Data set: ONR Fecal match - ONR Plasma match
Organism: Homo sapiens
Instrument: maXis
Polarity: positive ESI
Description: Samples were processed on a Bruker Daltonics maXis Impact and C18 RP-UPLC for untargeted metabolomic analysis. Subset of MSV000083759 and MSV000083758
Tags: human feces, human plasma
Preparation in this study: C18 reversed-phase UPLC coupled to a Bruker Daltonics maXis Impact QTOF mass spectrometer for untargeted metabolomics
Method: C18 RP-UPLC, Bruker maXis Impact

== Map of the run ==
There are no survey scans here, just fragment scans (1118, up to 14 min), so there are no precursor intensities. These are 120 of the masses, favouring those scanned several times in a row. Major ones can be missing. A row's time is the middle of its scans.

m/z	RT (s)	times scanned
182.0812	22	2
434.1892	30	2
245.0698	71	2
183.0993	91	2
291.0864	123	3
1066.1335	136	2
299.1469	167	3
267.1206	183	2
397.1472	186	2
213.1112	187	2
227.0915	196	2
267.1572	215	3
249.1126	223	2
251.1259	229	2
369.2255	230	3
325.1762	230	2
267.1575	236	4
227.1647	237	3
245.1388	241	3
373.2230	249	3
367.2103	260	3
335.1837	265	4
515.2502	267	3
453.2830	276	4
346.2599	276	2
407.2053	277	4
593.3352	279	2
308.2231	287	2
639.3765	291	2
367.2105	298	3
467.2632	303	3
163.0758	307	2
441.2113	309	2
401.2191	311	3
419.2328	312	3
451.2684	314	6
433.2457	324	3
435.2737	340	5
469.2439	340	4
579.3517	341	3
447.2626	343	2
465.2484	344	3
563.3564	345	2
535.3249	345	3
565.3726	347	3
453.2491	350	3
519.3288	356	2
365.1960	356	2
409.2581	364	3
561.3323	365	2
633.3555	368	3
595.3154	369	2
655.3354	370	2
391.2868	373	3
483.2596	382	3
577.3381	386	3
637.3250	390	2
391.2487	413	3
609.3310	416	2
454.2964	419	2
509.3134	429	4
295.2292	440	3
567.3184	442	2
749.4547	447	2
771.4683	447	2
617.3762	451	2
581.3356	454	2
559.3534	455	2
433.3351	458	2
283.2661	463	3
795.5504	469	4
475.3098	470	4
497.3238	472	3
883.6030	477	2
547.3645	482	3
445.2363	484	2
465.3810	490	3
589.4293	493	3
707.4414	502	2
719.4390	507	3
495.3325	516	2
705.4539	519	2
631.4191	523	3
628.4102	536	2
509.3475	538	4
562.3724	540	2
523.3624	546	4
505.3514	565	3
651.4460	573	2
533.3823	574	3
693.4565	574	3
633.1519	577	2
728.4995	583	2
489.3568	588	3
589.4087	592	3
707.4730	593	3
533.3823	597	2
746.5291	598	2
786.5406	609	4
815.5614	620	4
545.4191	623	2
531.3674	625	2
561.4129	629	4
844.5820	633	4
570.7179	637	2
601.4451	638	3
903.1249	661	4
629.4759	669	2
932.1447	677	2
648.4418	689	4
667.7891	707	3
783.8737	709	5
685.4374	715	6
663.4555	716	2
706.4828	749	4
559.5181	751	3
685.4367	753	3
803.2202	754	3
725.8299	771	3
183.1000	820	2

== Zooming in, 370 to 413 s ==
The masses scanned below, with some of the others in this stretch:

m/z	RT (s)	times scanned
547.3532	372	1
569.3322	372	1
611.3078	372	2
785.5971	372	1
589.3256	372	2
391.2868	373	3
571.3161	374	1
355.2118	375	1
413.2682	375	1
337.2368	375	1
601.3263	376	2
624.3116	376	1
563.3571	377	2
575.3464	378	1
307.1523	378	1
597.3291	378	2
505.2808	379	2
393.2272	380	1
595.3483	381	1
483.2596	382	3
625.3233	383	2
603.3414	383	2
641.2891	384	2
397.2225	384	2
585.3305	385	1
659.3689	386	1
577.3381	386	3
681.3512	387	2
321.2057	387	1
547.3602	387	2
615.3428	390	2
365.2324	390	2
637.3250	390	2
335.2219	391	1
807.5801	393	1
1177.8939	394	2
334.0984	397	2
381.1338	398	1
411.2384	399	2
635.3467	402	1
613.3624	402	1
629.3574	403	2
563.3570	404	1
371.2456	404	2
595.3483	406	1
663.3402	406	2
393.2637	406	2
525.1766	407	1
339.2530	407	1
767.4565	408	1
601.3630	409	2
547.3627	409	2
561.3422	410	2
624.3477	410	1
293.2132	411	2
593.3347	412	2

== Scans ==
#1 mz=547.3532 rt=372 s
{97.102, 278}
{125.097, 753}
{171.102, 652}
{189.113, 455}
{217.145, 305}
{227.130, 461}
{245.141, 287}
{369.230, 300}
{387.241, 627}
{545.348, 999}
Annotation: Ion formula probably C28H51O10+. Another ion of the same compound would help confirm this.
Peaks: 387.241 C20H35O7+ loss of C8H16O3; 369.230 C20H33O6+ loss of C8H18O4; 245.141 C12H21O5+; 227.130 C12H19O4+; 217.145 C11H21O4+; 189.113 C9H17O4+; 171.102 C9H15O3+; 97.102 C7H13+

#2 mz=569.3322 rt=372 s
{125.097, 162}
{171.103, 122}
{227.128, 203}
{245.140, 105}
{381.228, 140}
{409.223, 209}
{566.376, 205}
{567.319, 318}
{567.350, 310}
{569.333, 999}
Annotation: Likely formula C28H50O10 ([M+Na]+, ion C28H50NaO10+).
Peaks: 569.333 precursor; 409.223 C20H34NaO7+ loss of C8H16O3; 245.140 C12H21O5+; 171.103 C9H15O3+

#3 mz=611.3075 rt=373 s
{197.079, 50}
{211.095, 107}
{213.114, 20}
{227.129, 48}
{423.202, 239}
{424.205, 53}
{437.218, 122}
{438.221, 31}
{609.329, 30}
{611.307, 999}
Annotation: Ion formula probably C29H48NaO12+.
Peaks: 611.307 precursor; 227.129 C12H19O4+; 213.114 C11H17O4+; 211.095 C9H16NaO4+; 197.079 C8H14NaO4+

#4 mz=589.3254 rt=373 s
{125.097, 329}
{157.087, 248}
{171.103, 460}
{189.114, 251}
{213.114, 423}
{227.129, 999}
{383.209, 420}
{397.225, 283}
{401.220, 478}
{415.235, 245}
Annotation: Ion formula probably C29H49O12+.
Peaks: 415.235 C21H35O8+ loss of C8H14O4; 401.220 C20H33O8+ loss of C9H16O4; 397.225 C21H33O7+ loss of C8H16O5; 383.209 C20H31O7+; 227.129 C12H19O4+; 213.114 C11H17O4+; 189.114 C9H17O4+; 171.103 C9H15O3+; 157.087 C8H13O3+

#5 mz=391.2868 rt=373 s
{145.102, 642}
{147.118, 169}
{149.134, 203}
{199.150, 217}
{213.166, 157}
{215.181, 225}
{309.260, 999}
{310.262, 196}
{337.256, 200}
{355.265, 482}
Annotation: Putatively 12-Ketolithocholic acid (C24H38O4, [M+H]+): CC(CCC(=O)O)C1CCC2C3CCC4CC(O)CCC4(C)C3CC(=O)C12C. (Lipids and lipid-like molecules > Steroids and steroid derivatives).
Peaks: 355.265 C24H35O2+ loss of 2 H2O; 337.256 C24H33O+ loss of 3 H2O; 309.260 C23H33+; 215.181 C16H23+ loss of C8H16O4; 213.166 C16H21+ loss of C8H18O4; 199.150 C15H19+ loss of C9H20O4; 149.134 C11H17+; 147.118 C11H15+; 145.102 C11H13+

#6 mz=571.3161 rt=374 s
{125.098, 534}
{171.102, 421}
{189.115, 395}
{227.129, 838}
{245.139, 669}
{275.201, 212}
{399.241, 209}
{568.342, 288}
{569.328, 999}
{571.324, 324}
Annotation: Composition C29H47O11+; not identified further. Another ion of the same compound would help confirm this.
Peaks: 399.241 C21H35O7+ loss of C8H12O4; 275.201 C18H27O2+; 245.139 C12H21O5+; 227.129 C12H19O4+; 189.115 C9H17O4+; 171.102 C9H15O3+

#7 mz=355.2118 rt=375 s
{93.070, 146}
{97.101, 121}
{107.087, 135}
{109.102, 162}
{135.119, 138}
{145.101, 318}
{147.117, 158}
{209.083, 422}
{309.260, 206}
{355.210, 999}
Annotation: Fragments with one fitting formula: 135.119 C10H15+, 109.102 C8H13+, 107.087 C8H11+, 97.101 C7H13+. No formula scored well. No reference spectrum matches.

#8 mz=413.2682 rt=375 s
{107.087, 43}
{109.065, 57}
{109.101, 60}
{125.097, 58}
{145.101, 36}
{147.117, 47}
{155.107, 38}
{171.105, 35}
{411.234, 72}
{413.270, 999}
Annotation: Elutes with scan 5, and together they fit one molecule, C24H38O4, as [M+H]+ there and [M+Na]+ here. That would make the ion C24H38NaO4+.
Peaks: 413.270 precursor; 155.107 C9H15O2+; 147.117 C11H15+; 145.101 C11H13+; 109.101 C8H13+; 109.065 C7H9O+; 107.087 C8H11+

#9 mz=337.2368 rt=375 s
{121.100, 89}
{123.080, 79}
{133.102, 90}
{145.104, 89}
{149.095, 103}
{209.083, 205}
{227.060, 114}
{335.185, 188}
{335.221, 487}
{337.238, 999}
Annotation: Fragments with one fitting formula: 133.102 C10H13+. No formula scored well. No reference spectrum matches.

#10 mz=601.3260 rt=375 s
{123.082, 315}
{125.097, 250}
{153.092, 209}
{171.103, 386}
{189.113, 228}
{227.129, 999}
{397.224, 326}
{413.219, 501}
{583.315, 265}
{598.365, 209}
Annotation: Ion formula probably C30H49O12+.
Peaks: 583.315 C30H47O11+ loss of H2O; 413.219 C21H33O8+ loss of C9H16O4; 397.224 C21H33O7+; 227.129 C12H19O4+; 189.113 C9H17O4+; 171.103 C9H15O3+; 153.092 C9H13O2+; 123.082 C8H11O+

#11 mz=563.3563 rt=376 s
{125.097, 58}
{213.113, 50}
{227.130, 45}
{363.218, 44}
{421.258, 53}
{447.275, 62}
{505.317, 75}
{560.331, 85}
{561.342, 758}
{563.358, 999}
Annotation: Formula candidates: C27H51N2O10+, score 0.41. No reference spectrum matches.

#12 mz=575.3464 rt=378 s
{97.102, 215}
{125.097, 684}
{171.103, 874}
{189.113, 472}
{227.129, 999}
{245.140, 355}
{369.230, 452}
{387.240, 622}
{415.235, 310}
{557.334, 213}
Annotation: Ion formula probably C29H51O11+.
Peaks: 557.334 C29H49O10+ loss of H2O; 415.235 C21H35O8+ loss of C8H16O3; 387.240 C20H35O7+ loss of C9H16O4; 369.230 C20H33O6+; 245.140 C12H21O5+; 227.129 C12H19O4+; 189.113 C9H17O4+; 171.103 C9H15O3+; 97.102 C7H13+

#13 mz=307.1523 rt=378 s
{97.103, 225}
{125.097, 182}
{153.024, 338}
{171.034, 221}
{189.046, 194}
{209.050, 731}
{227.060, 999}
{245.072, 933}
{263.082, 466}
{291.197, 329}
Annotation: Reads as calcium adduct ion (CaC12H29NO3S+).

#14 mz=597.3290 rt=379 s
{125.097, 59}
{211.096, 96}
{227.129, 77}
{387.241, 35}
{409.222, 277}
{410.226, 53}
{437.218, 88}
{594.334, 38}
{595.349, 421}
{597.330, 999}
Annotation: Composition C29H50NaO11+; not identified further. Class: Glycerolipids.
Peaks: 597.330 precursor; 437.218 C21H34NaO8+ loss of C8H16O3; 387.241 C20H35O7+; 227.129 C12H19O4+

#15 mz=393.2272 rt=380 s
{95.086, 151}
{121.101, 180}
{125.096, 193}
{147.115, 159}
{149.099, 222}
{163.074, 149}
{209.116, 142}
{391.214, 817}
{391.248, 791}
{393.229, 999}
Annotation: Ion formula probably C20H34NaO6+. This spectrum alone may not be enough to confirm it.
Peaks: 393.229 precursor; 209.116 C10H18NaO3+ loss of C10H16O3; 163.074 C8H12NaO2+; 121.101 C9H13+; 95.086 C7H11+

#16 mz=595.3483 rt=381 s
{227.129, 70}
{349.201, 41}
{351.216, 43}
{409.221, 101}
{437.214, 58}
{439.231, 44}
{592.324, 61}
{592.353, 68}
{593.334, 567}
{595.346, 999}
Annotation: Ion formula probably C30H52NaO10+. A better scan would help confirm this.

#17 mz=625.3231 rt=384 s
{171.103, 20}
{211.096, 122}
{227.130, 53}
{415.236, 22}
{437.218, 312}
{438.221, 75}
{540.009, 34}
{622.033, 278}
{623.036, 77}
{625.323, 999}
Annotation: Ion formula probably C30H50NaO12+.
Peaks: 625.323 precursor; 415.236 C21H35O8+; 227.130 C12H19O4+; 171.103 C9H15O3+

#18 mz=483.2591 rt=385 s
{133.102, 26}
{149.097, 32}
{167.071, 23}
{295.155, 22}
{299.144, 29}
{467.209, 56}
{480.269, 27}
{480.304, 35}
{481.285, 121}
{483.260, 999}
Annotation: Likely formula C23H40O9 ([M+Na]+, ion C23H40NaO9+). Class: Glycerolipids. A better scan would help confirm this.
Peaks: 483.260 precursor; 167.071 C9H11O3+; 149.097 C10H13O+; 133.102 C10H13+

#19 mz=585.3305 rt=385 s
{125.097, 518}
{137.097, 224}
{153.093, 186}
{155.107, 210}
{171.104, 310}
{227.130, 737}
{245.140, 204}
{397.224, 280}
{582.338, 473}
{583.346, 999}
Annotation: Fragments with one fitting formula: 153.093 C9H13O2+. No formula scored well. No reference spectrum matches.

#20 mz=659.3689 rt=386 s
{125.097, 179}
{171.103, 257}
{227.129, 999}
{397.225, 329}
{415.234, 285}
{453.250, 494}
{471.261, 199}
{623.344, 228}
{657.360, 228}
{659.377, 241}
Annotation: Mass differences fit 2 H2O to 623.344. Formula candidates: C33H55O13+, score 0.37. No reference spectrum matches.

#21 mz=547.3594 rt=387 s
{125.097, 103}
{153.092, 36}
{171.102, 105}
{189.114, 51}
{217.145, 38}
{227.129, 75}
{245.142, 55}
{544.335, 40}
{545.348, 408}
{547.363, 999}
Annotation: Formula candidates: C31H51N2O4S+, score 0.18. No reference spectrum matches.

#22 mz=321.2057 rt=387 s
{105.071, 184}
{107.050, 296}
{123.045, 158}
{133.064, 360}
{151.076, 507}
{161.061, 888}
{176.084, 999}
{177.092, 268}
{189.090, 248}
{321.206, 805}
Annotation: Fragments with one fitting formula: 105.071 C8H9+. Formula candidates: C19H29O4+, score 0.21. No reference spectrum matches.

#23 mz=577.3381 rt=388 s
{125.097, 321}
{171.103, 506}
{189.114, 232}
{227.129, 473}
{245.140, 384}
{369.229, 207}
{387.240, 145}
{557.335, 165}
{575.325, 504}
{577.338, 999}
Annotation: Formula candidates: C32H49O9+, score 0.13; C30H50NaO9+, score 0.08. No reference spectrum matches.

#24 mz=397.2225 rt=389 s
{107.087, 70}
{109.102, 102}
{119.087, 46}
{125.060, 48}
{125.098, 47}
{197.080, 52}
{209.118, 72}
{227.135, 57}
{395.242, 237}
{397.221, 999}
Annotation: Fragments with one fitting formula: 119.087 C9H11+, 109.102 C8H13+, 107.087 C8H11+. No formula scored well. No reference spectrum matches.

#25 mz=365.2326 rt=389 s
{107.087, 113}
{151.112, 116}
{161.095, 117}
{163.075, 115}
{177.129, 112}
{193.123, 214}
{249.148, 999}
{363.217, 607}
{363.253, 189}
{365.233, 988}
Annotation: Fragments with one fitting formula: 107.087 C8H11+. No formula scored well. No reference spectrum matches.

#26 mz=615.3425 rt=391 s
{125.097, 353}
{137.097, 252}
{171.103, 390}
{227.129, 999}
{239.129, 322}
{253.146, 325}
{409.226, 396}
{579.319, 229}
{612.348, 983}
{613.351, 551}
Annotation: Mass differences fit 2 H2O to 579.319. No formula scored well. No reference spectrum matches.

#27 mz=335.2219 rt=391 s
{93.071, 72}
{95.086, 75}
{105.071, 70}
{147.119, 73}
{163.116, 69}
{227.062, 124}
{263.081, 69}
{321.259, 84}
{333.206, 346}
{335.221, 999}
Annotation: Ion formula probably C20H31O4+. A better scan would help confirm this.

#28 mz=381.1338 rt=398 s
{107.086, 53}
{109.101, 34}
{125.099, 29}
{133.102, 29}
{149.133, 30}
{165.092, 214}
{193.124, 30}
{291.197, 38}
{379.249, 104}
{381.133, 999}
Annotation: Ion formula probably C17H21N2O8+. This spectrum alone may not be enough to confirm it.
Peaks: 381.133 precursor; 193.124 C12H17O2+ loss of C5H4N2O6; 165.092 C10H13O2+; 149.133 C11H17+; 133.102 C10H13+; 109.101 C8H13+; 107.086 C8H11+

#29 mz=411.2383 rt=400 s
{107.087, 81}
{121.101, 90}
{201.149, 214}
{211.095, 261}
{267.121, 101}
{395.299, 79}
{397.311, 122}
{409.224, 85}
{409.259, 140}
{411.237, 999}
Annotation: Ion formula probably C20H36NaO7+.
Peaks: 411.237 precursor; 267.121 C12H20NaO5+ loss of C8H16O2; 211.095 C9H16NaO4+; 201.149 C11H21O3+; 121.101 C9H13+; 107.087 C8H11+

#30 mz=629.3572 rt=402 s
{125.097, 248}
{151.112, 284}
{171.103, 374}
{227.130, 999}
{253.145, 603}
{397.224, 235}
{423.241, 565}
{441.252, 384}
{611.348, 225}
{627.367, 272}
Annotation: Mass differences fit H2O to 611.348. Formula candidates: C32H53O12+, score 0.75. Top candidate: [M+H]+ of C32H52O12. If C32H53O12+: assigned ions: 611.348 C32H51O11+, 441.252 C23H37O8+, 423.241 C23H35O7+, 397.224 C21H33O7+, 253.145 C14H21O4+, 227.130 C12H19O4+, 171.103 C9H15O3+, 151.112 C10H15O+. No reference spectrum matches.

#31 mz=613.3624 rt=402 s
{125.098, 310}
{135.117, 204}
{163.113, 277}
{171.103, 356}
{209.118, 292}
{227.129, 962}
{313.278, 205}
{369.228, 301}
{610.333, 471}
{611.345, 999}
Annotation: Fragments with one fitting formula: 135.117 C10H15+. Formula candidates: C33H49N4O7+, score 0.14. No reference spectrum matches.

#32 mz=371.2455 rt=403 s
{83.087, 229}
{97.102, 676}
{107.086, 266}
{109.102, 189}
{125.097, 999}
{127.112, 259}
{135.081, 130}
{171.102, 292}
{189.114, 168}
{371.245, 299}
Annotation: Likely formula C20H34O6 ([M+H]+, ion C20H35O6+). A better scan would help confirm this.
Peaks: 371.245 precursor; 189.114 C9H17O4+ loss of C11H18O2; 171.102 C9H15O3+; 135.081 C9H11O+; 127.112 C8H15O+; 109.102 C8H13+; 107.086 C8H11+; 97.102 C7H13+; 83.087 C6H11+

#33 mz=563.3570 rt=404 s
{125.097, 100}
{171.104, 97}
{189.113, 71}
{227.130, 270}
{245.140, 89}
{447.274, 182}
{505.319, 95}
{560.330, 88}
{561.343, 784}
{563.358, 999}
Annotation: Formula candidates: C27H51N2O10+, score 0.09. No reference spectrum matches.

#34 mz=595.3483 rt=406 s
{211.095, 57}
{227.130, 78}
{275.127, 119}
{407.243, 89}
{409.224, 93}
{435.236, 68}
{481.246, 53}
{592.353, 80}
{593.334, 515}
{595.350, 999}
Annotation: Formula candidates: C30H52NaO10+, score 0.14. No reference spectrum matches.

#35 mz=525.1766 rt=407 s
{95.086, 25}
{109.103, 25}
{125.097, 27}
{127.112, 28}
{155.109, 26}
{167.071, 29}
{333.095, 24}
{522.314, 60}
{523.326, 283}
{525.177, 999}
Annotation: Fragments with one fitting formula: 109.103 C8H13+, 95.086 C7H11+. No formula scored well. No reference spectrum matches.

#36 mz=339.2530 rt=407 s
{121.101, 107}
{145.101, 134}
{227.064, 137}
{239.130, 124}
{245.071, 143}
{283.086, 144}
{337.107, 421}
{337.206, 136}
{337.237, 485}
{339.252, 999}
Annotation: Ion formula probably C18H36NaO4+. This spectrum alone may not be enough to confirm it.

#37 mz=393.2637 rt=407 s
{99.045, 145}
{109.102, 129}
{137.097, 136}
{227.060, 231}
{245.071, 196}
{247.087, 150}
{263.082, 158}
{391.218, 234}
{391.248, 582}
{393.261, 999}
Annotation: Fragments with one fitting formula: 109.102 C8H13+. No formula scored well. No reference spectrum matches.

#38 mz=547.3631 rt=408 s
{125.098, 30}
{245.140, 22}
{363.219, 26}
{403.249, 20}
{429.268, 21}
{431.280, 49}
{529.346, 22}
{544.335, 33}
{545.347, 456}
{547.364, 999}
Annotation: Ion formula probably C30H52NaO7+. A better scan would help confirm this.

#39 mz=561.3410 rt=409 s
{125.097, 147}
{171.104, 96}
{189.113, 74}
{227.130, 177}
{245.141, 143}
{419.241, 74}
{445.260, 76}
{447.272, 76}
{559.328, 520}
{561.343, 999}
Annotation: Formula candidates: C32H49O8+, score 0.12. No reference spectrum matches.

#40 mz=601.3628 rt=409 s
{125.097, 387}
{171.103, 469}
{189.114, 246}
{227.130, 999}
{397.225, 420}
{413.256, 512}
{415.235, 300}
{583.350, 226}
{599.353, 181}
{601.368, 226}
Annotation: Mass differences fit H2O to 583.350. No formula scored well. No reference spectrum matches.

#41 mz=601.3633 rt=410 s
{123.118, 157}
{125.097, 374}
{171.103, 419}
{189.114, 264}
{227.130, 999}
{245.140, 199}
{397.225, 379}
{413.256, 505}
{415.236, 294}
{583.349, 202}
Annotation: Mass differences fit H2O to 583.349. Formula candidates: C31H53O11+, score 0.77; C32H49N4O7+, score 0.14. Top candidate: [M+H]+ of C31H52O11. If C31H53O11+: peaks explained: 583.349 C31H51O10+, 415.236 C21H35O8+, 413.256 C22H37O7+, 397.225 C21H33O7+, 245.140 C12H21O5+, 227.130 C12H19O4+, 189.114 C9H17O4+, 171.103 C9H15O3+, 123.118 C9H15+. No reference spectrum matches.

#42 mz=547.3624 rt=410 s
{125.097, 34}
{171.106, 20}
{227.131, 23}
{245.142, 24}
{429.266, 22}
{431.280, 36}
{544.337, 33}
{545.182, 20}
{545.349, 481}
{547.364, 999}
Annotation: Ion formula probably C30H52NaO7+. A better scan would help confirm this.

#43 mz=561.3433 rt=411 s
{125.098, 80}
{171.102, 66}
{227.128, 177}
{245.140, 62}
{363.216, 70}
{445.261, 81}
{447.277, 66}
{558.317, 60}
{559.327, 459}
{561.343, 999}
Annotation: No formula scored well. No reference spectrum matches.

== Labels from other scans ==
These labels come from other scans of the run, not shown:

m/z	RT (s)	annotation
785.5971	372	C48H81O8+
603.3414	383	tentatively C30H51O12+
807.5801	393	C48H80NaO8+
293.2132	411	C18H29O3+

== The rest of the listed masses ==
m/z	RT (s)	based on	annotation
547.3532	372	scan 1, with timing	probably [M+H]+ of the molecule that gives 569.3322 (C28H50O10)
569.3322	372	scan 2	probably C28H50O10 [M+Na]+
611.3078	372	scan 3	tentatively C29H48NaO12+
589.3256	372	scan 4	tentatively C29H49O12+
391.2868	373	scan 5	putatively 12-Ketolithocholic acid, C24H38O4 [M+H]+
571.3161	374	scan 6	probably C29H47O11+
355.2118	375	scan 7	not assigned
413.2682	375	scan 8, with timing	probably [M+Na]+ of the molecule that gives 391.2868 (putatively 12-Ketolithocholic acid)
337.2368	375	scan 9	not assigned
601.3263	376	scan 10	tentatively C30H49O12+
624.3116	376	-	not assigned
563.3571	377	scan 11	not assigned
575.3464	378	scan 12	tentatively C29H51O11+
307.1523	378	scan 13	probably a calcium adduct ion
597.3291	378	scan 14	C29H50NaO11+
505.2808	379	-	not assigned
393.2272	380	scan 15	tentatively C20H34NaO6+
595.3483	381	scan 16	tentatively C30H52NaO10+
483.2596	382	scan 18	probably C23H40O9 [M+Na]+
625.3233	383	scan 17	tentatively C30H50NaO12+
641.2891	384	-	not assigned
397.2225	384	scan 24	not assigned
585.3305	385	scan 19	not assigned
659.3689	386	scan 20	not assigned
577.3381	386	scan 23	not assigned
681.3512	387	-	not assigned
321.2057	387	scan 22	not assigned
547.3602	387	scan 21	not assigned
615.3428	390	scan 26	not assigned
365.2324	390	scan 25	not assigned
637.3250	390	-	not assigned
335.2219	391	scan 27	tentatively C20H31O4+
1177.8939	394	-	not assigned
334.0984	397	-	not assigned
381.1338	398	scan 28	tentatively C17H21N2O8+
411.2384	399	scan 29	tentatively C20H36NaO7+
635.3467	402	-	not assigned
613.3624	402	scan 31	not assigned
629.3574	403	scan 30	not assigned
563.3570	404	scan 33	not assigned
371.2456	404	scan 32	probably C20H34O6 [M+H]+
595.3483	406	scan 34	not assigned
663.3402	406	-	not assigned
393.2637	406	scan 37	not assigned
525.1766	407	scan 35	not assigned
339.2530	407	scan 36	tentatively C18H36NaO4+
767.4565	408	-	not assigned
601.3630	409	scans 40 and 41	not assigned
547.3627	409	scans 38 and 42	tentatively C30H52NaO7+
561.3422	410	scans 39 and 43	not assigned
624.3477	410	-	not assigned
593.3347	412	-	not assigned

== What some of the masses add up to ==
- At 372 s, 2 masses probably come from one molecule, C28H50O10: 569.3322 [M+Na]+ and 547.3532 [M+H]+.
- At 373 s, 2 masses probably come from one molecule, putatively 12-Ketolithocholic acid (C24H38O4): 391.2868 [M+H]+ and 413.2682 [M+Na]+.